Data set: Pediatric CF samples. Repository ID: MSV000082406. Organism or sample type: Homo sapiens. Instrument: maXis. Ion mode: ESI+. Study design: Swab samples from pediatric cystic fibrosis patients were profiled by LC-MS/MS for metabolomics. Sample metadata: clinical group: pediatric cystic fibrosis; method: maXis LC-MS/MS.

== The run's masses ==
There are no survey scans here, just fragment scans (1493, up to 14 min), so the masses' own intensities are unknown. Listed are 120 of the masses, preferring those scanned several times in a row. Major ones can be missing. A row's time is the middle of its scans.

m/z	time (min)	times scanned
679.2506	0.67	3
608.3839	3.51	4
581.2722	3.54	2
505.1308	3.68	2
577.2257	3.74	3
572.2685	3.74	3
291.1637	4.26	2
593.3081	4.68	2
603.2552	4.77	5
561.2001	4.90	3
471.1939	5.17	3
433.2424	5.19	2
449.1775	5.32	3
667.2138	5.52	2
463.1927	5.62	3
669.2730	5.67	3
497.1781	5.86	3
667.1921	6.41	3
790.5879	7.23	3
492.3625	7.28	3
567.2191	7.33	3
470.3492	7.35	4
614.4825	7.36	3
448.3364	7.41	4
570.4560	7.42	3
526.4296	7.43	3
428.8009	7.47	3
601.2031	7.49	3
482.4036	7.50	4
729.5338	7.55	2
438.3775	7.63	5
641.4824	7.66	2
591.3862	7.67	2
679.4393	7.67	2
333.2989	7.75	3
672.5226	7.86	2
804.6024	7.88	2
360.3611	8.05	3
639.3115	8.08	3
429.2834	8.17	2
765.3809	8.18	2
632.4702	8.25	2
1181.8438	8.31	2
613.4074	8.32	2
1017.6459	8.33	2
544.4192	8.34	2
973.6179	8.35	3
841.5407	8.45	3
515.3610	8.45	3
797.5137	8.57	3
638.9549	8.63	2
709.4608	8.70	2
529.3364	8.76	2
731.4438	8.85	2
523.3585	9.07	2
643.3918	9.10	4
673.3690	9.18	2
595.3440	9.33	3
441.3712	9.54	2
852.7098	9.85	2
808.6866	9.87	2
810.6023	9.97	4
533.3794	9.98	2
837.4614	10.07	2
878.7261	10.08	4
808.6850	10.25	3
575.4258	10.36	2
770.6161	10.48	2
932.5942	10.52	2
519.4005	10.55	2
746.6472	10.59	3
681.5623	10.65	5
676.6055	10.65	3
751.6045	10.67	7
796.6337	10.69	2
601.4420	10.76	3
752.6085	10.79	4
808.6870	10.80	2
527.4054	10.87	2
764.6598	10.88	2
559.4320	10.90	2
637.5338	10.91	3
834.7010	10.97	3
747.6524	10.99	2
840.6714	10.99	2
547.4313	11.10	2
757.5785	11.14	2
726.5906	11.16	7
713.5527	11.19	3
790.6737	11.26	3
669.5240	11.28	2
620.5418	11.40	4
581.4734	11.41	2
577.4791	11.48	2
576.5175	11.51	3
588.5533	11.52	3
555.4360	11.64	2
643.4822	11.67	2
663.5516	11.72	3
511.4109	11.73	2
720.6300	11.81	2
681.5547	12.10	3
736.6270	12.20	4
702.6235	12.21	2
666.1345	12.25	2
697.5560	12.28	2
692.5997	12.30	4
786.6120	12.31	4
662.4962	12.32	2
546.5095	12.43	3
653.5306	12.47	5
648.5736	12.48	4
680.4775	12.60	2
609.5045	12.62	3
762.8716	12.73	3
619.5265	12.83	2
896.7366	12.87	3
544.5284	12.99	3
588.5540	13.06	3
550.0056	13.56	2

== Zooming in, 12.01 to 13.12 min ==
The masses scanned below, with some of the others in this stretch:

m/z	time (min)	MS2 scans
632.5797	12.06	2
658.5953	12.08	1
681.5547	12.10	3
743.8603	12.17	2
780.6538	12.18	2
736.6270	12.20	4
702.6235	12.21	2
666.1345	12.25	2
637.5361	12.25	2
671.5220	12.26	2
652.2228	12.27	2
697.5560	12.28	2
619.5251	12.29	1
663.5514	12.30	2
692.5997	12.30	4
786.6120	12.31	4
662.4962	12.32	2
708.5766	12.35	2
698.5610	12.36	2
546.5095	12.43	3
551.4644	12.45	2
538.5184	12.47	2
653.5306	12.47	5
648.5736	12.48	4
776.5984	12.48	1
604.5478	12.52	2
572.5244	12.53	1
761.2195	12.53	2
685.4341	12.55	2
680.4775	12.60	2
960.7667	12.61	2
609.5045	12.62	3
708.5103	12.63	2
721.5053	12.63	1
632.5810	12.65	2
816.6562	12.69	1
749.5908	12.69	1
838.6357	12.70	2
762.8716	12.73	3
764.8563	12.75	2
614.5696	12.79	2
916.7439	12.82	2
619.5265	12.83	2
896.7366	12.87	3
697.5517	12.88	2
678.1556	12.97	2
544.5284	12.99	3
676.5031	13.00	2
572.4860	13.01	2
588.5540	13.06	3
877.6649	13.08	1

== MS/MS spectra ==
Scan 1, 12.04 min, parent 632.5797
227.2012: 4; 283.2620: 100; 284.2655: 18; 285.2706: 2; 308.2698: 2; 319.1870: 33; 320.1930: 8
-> [M+NH4]+ of C37H74O6; a weak lead is CCCCCCCCCCCCCCCC(=O)OCCOCCOCCOCCOCCCCCCCCCCCCC or something close to it. Confidence 0.52.
Structure candidates for C37H74O6 [M+NH4]+, most likely first: CCCCCCCCCCCCCCCC(=O)OCCOCCOCCOCCOCCCCCCCCCCCCC 0.39 | other 0.61
Peaks: 283.2620: C18H35O2+

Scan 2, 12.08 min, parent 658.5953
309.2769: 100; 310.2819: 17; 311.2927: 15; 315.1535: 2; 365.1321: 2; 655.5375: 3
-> Best ion formula, uncertain: C39H80NO6+. Confidence 0.59.
Structure candidates for C39H76O6 [M+NH4]+, most likely first: CCCCCCCCC=CCCCCCCCC(=O)OCCOCCOCCOCCOCCCCCCCCCCCCC (in silico) 0.15 | other 0.85
Peaks: 309.2769: C20H37O2+ | 311.2927: C20H39O2+

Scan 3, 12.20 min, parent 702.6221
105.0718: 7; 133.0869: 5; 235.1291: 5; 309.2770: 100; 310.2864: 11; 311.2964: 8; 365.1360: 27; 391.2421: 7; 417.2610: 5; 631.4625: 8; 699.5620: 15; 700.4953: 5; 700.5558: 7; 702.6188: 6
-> Candidate ion formulas, none certain: C41H84NO7+ 0.09. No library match.

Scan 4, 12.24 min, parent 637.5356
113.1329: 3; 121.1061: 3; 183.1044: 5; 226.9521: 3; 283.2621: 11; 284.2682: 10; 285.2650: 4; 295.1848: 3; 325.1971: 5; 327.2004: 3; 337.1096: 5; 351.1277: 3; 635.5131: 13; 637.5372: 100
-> Best ion formula, uncertain: C39H73O6+. This scan alone may not settle the call.

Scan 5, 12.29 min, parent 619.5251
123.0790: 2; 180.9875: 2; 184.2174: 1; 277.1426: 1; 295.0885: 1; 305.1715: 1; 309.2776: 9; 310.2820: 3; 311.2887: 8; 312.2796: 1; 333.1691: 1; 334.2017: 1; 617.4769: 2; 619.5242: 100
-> Best ion formula, uncertain: C39H71O5+. This scan alone may not settle the call.

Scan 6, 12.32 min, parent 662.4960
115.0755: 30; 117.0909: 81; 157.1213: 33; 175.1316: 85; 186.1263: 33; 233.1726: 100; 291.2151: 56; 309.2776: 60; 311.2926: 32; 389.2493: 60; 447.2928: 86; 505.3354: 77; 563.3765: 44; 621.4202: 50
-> Fragments with one fitting formula: 117.0909 C6H13O2+, 115.0755 C6H11O2+. No formula scored well. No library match.

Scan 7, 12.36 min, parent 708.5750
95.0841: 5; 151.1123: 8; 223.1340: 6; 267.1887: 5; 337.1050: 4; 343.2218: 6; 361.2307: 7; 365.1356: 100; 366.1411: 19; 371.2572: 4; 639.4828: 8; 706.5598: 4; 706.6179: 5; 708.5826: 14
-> Best ion formula, uncertain: C42H78NO7+.

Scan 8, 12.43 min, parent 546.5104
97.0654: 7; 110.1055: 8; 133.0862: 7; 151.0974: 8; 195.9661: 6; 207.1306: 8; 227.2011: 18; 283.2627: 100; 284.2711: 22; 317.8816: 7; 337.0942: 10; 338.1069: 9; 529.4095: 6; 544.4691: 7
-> C32H68NO5+; most likely C32H64O5 as [M+NH4]+. No structure assigned. This scan alone may not settle the call. Confidence 0.70.
Structure candidates for C32H64O5 [M+NH4]+, most likely first: 2-[2-(2-decoxyethoxy)ethoxy]ethyl hexadecanoate, CCCCCCCCCCCCCCCC(=O)OCCOCCOCCOCCCCCCCCCC 0.33 | other 0.67
Peaks: 97.0654: C6H9O+ | 227.2011: C14H27O2+ | 283.2627: C18H35O2+

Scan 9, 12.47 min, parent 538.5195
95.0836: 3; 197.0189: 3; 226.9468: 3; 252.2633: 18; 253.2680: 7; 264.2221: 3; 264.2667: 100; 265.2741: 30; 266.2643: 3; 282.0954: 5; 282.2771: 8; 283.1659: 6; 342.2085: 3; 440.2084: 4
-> The fragments point to ceramide: Cer 18:1;O2/16:0, C34H67NO3, [M+H]+.
Peaks: 264.2667: C18H34N+ | 282.2771: C18H36NO+

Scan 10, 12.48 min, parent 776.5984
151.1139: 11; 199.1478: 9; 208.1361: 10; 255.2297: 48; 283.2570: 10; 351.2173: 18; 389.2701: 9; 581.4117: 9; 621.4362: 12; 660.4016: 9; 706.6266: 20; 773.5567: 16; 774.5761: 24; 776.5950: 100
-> Best ion formula, uncertain: C44H83NNaO8+. This ion alone may not settle the call.

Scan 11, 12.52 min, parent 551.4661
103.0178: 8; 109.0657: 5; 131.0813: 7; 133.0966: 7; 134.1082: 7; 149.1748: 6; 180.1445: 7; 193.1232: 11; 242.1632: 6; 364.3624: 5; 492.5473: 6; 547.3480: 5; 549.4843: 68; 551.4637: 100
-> Comes out with scan 8, and together they fit one molecule, C32H64O5, as [M+NH4]+ there and [M+Na]+ here. From this scan alone: Fragments with one fitting formula: 133.0966 C5H13N2O2+, 131.0813 C5H11N2O2+. No formula scored well. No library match.

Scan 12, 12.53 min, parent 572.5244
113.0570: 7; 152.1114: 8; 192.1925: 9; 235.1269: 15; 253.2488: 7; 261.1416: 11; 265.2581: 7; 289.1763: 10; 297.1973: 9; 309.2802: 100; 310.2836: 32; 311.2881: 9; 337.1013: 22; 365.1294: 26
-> Best ion formula, uncertain: C34H70NO5+.

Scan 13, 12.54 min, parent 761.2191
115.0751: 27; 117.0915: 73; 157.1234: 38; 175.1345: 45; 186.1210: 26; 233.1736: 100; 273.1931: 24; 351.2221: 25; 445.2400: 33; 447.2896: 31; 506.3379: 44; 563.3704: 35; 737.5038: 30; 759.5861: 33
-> Fragments with one fitting formula: 117.0915 C6H13O2+, 115.0751 C6H11O2+. No formula scored well. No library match.

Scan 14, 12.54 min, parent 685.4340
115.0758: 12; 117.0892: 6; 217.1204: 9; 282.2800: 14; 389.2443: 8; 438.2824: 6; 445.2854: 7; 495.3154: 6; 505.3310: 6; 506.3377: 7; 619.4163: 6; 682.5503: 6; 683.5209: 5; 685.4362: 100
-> Composition C42H63NaO4P+; not identified further. This ion alone may not settle the call.

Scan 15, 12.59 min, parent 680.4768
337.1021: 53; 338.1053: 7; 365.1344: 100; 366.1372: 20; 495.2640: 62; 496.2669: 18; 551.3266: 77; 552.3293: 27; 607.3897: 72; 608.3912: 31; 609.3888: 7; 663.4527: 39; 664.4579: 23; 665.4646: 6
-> Best ion formula, uncertain: C42H67NO4P+. This scan alone may not settle the call. Confidence 0.84.
Peaks: 495.2640: C30H40O4P+ | 551.3266: C34H48O4P+ | 607.3897: C38H56O4P+ loss of C4H11N | 663.4527: C42H64O4P+ loss of NH3 | 664.4579: C42H65O4P+•

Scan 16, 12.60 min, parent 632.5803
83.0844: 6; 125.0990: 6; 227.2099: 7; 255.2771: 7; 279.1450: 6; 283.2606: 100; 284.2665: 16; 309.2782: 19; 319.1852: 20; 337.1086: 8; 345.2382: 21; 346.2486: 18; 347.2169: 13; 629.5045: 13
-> Composition C37H78NO6+; not identified further. This scan alone may not settle the call.

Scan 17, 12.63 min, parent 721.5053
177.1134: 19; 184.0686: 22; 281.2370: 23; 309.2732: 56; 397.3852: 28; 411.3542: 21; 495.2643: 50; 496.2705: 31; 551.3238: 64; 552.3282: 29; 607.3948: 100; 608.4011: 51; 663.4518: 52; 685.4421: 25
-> Best ion formula, uncertain: C44H70N2O4P+. This ion alone may not settle the call.

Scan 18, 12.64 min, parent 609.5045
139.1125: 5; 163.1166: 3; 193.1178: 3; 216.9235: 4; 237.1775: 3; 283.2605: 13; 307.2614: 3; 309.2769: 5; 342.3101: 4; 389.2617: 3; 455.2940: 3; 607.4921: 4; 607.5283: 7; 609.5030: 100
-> No formula scored well. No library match.

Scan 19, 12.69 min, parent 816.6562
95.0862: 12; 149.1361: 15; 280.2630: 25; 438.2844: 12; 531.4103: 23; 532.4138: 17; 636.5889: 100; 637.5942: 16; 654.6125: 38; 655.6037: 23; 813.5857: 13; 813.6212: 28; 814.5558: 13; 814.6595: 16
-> C46H90NO10+; most likely C46H89NO10 as [M+H]+. No structure assigned. This scan alone may not settle the call. Confidence 0.85.
Peaks: 95.0862: C7H11+ | 280.2630: C18H34NO+ | 438.2844: C24H40NO6+ | 636.5889: C40H78NO4+ | 655.6037: C44H79O3+

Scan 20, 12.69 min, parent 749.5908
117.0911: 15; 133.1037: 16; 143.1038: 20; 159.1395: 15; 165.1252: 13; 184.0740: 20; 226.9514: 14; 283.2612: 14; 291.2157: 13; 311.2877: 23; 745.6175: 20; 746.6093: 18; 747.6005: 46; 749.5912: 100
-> Fragments with one fitting formula: 117.0911 C6H13O2+. No formula scored well. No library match.

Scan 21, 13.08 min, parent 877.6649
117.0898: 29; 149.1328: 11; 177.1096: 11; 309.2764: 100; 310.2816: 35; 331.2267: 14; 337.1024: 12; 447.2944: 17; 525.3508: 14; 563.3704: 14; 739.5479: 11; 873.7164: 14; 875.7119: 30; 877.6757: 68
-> Fragments with one fitting formula: 149.1328 C11H17+. No formula scored well. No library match.

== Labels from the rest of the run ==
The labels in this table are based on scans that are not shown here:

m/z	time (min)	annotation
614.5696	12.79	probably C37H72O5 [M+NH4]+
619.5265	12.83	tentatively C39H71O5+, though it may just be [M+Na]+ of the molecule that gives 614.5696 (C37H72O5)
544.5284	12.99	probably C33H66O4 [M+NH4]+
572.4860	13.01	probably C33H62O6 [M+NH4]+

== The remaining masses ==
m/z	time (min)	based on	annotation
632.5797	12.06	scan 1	tentatively CCCCCCCCCCCCCCCC(=O)OCCOCCOCCOCCOCCCCCCCCCCCCC or an isomer, C37H74O6 [M+NH4]+, usually a lab contaminant
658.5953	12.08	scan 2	tentatively C39H80NO6+
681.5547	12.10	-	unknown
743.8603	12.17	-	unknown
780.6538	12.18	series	probably a PEG-type polymer or detergent, one of a series 44.026 Da apart in neutral mass
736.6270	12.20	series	probably a PEG-type polymer or detergent, one of a series 44.026 Da apart in neutral mass
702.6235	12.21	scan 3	unknown
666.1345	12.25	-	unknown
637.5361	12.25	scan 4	tentatively C39H73O6+
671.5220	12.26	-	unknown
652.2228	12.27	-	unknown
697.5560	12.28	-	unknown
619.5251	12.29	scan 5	tentatively C39H71O5+
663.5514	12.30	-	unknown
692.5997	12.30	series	probably a PEG-type polymer or detergent, one of a series 44.026 Da apart in neutral mass
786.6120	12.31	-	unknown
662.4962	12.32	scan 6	unknown
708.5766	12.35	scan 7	tentatively C42H78NO7+
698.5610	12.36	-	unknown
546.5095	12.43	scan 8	probably C32H64O5 [M+NH4]+
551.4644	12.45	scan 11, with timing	probably [M+Na]+ of the molecule that gives 546.5095 (C32H64O5)
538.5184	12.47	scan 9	Cer 18:1;O2/16:0, C34H67NO3 [M+H]+
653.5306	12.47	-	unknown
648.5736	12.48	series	probably a PEG-type polymer or detergent, one of a series 44.026 Da apart in neutral mass
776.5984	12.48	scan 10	tentatively C44H83NNaO8+
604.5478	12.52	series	probably a PEG-type polymer or detergent, one of a series 44.026 Da apart in neutral mass
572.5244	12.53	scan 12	tentatively C34H70NO5+
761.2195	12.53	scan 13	unknown
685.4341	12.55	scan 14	probably C42H63NaO4P+
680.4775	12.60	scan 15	tentatively C42H67NO4P+
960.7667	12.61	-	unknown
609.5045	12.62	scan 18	unknown
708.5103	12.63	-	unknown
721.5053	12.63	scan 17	tentatively C44H70N2O4P+
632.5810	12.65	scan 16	probably C37H78NO6+
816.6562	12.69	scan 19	probably C46H89NO10 [M+H]+
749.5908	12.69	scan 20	unknown
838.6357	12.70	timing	probably [M+Na]+ of the molecule that gives 816.6562 (C46H89NO10)
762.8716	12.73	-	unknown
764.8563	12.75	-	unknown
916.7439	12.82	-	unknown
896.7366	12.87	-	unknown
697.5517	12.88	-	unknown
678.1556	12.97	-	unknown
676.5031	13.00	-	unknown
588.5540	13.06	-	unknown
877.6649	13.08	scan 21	unknown

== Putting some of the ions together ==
- At 12.43 min, 2 masses probably come from one molecule, C32H64O5: 546.5095 [M+NH4]+ and 551.4644 [M+Na]+.
- At 12.69 min, 2 masses probably come from one molecule, C46H89NO10: 816.6562 [M+H]+ and 838.6357 [M+Na]+.